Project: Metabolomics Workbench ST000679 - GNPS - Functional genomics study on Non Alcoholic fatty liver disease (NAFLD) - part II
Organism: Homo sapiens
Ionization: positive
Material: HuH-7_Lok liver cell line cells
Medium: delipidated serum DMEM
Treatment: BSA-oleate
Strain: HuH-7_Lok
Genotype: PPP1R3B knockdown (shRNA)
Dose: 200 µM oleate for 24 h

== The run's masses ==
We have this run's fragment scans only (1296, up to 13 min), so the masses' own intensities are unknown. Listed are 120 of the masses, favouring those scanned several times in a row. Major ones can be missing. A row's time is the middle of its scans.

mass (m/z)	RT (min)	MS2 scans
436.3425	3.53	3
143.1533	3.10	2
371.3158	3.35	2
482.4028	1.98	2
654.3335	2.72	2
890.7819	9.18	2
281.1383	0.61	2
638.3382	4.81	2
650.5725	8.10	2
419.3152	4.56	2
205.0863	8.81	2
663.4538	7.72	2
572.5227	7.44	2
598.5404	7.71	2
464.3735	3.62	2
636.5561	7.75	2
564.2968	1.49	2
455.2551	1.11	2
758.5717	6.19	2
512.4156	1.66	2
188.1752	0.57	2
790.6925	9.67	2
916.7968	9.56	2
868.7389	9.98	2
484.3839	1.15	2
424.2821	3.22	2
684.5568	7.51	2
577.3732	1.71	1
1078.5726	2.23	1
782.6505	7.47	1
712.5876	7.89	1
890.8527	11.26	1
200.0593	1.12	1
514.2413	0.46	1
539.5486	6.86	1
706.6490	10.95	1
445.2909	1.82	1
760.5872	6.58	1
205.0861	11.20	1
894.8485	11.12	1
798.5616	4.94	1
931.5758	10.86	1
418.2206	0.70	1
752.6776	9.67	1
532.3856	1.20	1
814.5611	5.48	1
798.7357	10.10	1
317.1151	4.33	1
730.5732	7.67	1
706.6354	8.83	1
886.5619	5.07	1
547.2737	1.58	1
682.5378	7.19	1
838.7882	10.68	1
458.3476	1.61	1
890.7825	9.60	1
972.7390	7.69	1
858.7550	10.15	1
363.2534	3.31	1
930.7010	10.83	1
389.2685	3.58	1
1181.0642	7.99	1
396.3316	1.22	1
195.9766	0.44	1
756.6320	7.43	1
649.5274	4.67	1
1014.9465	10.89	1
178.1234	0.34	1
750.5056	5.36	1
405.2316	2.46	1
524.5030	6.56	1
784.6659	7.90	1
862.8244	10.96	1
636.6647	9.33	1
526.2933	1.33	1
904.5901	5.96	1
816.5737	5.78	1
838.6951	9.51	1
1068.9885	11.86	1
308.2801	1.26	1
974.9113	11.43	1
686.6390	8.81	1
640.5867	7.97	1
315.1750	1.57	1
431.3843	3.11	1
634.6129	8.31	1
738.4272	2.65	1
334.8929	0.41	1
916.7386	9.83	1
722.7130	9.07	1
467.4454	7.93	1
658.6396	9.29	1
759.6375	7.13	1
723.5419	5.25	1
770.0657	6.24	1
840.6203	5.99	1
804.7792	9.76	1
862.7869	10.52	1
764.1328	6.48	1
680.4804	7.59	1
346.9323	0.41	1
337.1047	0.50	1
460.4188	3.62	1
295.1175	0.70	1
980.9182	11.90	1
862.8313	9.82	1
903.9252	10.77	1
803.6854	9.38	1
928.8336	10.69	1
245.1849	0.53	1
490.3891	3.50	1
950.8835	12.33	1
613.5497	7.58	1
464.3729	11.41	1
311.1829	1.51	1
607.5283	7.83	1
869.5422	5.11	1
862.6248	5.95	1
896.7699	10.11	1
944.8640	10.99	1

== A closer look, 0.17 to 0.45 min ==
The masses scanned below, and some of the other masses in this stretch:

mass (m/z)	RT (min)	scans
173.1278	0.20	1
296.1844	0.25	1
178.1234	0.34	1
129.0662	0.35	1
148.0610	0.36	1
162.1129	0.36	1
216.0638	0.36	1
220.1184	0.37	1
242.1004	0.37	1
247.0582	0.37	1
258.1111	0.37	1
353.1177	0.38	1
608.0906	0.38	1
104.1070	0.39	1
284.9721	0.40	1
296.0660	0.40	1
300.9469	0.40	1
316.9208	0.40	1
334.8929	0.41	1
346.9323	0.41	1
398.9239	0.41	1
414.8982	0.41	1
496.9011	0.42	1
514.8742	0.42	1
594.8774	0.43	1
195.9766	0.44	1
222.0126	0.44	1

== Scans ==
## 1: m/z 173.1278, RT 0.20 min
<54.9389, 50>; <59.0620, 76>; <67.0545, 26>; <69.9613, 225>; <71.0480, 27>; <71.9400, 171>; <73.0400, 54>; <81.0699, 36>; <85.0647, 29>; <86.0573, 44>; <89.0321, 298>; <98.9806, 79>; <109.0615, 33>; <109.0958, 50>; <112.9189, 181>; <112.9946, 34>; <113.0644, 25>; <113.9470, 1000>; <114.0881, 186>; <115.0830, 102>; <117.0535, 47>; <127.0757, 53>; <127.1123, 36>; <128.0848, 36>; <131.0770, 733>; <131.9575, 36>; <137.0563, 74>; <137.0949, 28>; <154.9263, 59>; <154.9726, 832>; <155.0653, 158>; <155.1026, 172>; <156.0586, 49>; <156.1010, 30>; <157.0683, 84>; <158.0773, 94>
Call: Fragments with one fitting formula: 127.0757 C7H11O2+, 73.0400 C2H5N2O+.

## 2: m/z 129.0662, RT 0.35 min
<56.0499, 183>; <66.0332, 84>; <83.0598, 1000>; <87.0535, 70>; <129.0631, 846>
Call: Tentative formulas, best first: C5H9N2O2+, score 0.75. The first would be C5H8N2O2 as [M+H]+. Under C5H9N2O2+: fragments: 83.0598 C4H7N2+, 66.0332 C4H4N+, 56.0499 C3H6N+. Neutral losses: CH2O2 to 83.0598.

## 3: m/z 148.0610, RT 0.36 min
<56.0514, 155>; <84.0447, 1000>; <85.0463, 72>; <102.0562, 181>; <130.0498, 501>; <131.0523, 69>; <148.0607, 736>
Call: Level 2: glutamic acid | C5H9NO4 | [M+H]+ | NC(CCC(=O)O)C(=O)O. Compound class: Carboxylic acids and derivatives.
Assigned peaks:
m/z 148.0607 C5H10NO4+ precursor
m/z 130.0498 C5H8NO3+
m/z 84.0447 C4H6NO+

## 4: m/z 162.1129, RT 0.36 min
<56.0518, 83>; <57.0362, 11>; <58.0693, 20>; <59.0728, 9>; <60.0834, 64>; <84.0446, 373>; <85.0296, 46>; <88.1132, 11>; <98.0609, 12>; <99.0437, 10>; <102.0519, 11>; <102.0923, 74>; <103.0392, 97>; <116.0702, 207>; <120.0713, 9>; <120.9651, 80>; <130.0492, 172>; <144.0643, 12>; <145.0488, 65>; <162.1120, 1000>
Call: The ion is C7H16NO3+. A better scan would help confirm this. Confidence 0.98.
Assigned peaks:
m/z 162.1120 C7H16NO3+ precursor
m/z 116.0702 C5H10NO2+
m/z 103.0392 C4H7O3+
m/z 102.0923 C5H12NO+
m/z 84.0446 C4H6NO+

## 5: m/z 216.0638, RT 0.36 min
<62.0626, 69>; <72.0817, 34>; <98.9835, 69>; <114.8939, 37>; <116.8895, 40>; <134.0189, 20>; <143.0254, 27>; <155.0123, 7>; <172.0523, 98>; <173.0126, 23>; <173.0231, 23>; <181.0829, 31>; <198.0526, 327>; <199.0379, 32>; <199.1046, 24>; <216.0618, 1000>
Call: [M+H]+ of C5H14NO6P; best candidate, uncertain: glycerol-3-phosphoethanolamine, NCCOP(=O)(O)OCC(O)CO. Another ion of the same compound would help confirm this. Confidence 0.55.
Assigned peaks:
m/z 216.0618 C5H15NO6P+ precursor
m/z 199.0379 C5H12O6P+
m/z 198.0526 C5H13NO5P+
m/z 98.9835 H4O4P+
m/z 72.0817 C4H10N+

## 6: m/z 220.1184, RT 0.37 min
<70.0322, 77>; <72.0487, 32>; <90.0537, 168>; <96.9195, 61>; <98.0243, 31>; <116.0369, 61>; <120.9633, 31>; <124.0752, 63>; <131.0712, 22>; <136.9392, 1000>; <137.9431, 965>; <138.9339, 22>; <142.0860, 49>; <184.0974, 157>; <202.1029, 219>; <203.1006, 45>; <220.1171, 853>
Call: The ion is C9H18NO5+.

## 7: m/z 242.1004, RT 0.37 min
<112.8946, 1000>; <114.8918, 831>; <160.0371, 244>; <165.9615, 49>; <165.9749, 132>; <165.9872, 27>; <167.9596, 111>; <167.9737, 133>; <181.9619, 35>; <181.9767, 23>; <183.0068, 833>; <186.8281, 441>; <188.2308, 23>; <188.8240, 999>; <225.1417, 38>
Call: The ion is C9H17NNaO5+. Another ion of the same compound would help confirm this.

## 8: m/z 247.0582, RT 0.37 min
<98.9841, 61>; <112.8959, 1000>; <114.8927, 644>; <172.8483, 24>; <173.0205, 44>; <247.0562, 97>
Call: Ion C6H16O8P+, likely [M+H]+ of C6H15O8P; structure open. Some main peaks are unassigned, so the spectrum may be mixed.

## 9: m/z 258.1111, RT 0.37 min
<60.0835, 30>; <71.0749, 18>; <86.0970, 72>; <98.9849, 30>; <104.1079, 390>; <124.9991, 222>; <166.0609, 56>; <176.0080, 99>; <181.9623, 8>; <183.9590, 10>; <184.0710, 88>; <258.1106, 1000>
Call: C8H20NO6P, seen as [M+H]+. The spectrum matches Glycero-3-phosphocholine, C[N+](C)(C)CCOP(=O)([O-])OCC(O)CO (MSI level 2). Class: Lipids and lipid-like molecules / Glycerophospholipids.
Assigned peaks:
m/z 258.1106 C8H21NO6P+ precursor
m/z 124.9991 C2H6O4P+
m/z 104.1079 C5H14NO+
m/z 98.9849 H4O4P+
m/z 86.0970 C5H12N+

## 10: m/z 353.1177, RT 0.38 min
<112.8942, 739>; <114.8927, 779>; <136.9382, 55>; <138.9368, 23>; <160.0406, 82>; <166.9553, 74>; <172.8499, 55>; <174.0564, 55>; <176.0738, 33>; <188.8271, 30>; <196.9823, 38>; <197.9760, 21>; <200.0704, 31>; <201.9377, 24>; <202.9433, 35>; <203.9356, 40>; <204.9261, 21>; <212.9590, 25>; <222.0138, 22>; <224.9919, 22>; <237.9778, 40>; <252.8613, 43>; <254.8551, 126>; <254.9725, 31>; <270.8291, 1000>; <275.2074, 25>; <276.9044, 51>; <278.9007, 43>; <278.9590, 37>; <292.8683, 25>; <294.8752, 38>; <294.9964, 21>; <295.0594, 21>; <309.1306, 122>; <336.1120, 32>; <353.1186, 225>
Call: Best ion formula, uncertain: C16H21N2O5S+. A better scan would help confirm this. Some main peaks are unassigned, so the spectrum may be mixed.

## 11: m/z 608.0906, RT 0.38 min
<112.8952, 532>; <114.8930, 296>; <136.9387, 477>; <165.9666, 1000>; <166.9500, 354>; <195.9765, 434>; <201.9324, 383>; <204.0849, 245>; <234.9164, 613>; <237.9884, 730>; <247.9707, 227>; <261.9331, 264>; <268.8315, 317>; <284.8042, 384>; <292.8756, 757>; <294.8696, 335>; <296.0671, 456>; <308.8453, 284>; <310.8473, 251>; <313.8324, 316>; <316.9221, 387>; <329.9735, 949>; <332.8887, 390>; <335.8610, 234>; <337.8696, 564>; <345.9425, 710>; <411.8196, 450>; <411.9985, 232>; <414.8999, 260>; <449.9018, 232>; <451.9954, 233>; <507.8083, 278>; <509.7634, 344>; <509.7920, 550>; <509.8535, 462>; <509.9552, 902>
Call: Likely inorganic or metal-containing ion. Confidence 0.65.

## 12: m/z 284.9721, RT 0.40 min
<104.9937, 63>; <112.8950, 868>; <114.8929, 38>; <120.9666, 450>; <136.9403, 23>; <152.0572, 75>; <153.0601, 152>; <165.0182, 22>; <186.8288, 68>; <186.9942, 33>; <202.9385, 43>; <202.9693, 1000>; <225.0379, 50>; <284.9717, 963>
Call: Likely inorganic or metal-containing ion. Confidence 0.80.

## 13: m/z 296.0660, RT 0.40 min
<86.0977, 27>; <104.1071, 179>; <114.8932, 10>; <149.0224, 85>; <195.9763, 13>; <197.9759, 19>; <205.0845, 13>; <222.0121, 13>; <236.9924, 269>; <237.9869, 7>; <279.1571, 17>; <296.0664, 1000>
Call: Comes out with scan 9, and the two masses fit one molecule, C8H20NO6P, as [M+H]+ there and [M+K]+ here. [M+K]+ of C8H20NO6P, probably Glycero-3-phosphocholine, C[N+](C)(C)CCOP(=O)([O-])OCC(O)CO. Confidence 0.83. Class: Glycerophospholipids. A better scan would help confirm this.
Structure candidates for C8H20NO6P [M+K]+, most likely first:
Glycero-3-phosphocholine, C[N+](C)(C)CCOP(=O)([O-])OCC(O)CO, p=0.83
none of these, p=0.17
Assigned peaks:
m/z 296.0664 C8H20KNO6P+ precursor
m/z 236.9924 C5H11KO6P+ from *CCOP(=O)([O-])OCC(O)CO
m/z 195.9763 C2H8KNO5P+
m/z 104.1071 C5H14NO+ choline

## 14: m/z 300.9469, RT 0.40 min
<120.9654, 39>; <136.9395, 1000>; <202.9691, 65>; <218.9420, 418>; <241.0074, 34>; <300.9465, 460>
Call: Likely inorganic or metal-containing ion. Confidence 0.80.

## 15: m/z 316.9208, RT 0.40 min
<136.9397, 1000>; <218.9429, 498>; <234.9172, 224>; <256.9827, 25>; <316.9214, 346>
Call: Reads as salt cluster ion (C4H9O8PNaK2+). Confidence 0.97.

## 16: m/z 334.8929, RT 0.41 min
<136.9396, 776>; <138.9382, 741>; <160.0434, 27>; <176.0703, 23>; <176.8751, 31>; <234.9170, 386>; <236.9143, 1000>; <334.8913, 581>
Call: Likely inorganic or metal-containing ion. Confidence 0.80.

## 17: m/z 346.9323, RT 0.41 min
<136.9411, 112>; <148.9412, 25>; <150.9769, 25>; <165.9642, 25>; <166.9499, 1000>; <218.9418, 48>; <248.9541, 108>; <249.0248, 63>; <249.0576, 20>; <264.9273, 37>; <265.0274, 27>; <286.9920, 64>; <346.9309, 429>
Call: Likely inorganic or metal-containing ion. Confidence 0.80.

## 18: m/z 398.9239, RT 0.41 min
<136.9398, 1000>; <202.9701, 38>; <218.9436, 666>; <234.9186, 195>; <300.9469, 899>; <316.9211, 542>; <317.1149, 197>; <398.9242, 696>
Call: Likely inorganic or metal-containing ion. Confidence 0.80.

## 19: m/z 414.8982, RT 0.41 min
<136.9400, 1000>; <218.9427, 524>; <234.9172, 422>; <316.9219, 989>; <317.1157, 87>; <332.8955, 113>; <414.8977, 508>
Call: Likely inorganic or metal-containing ion. Confidence 0.80.

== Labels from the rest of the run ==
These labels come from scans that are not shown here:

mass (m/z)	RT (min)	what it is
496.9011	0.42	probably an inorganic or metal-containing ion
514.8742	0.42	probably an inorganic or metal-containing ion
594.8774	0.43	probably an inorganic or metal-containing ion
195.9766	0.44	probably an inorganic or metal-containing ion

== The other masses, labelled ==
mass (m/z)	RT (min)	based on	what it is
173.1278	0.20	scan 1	unknown
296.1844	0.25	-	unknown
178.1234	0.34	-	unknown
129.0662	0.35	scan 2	unknown
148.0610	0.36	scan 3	putatively glutamic acid, C5H9NO4 [M+H]+
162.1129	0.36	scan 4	probably C7H16NO3+
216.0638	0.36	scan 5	tentatively glycerol-3-phosphoethanolamine, C5H14NO6P [M+H]+
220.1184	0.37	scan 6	probably C9H18NO5+
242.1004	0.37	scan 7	probably C9H17NNaO5+
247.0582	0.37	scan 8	probably C6H15O8P [M+H]+ (the spectrum may be mixed)
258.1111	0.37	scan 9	putatively Glycero-3-phosphocholine, C8H20NO6P [M+H]+
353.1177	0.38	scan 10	tentatively C16H21N2O5S+ (the spectrum may be mixed)
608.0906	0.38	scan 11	probably an inorganic or metal-containing ion
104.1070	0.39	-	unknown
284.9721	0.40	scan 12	probably an inorganic or metal-containing ion
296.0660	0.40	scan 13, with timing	probably [M+K]+ of the molecule that gives 258.1111 (putatively Glycero-3-phosphocholine)
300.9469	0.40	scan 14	probably an inorganic or metal-containing ion
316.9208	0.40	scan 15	probably a salt cluster ion
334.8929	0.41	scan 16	probably an inorganic or metal-containing ion
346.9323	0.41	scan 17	probably an inorganic or metal-containing ion
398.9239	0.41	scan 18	probably an inorganic or metal-containing ion
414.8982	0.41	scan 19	probably an inorganic or metal-containing ion
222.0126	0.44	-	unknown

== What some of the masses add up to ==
- At 0.37 min, 2 masses probably come from one molecule, putatively Glycero-3-phosphocholine (C8H20NO6P): 258.1111 [M+H]+ and 296.0660 [M+K]+.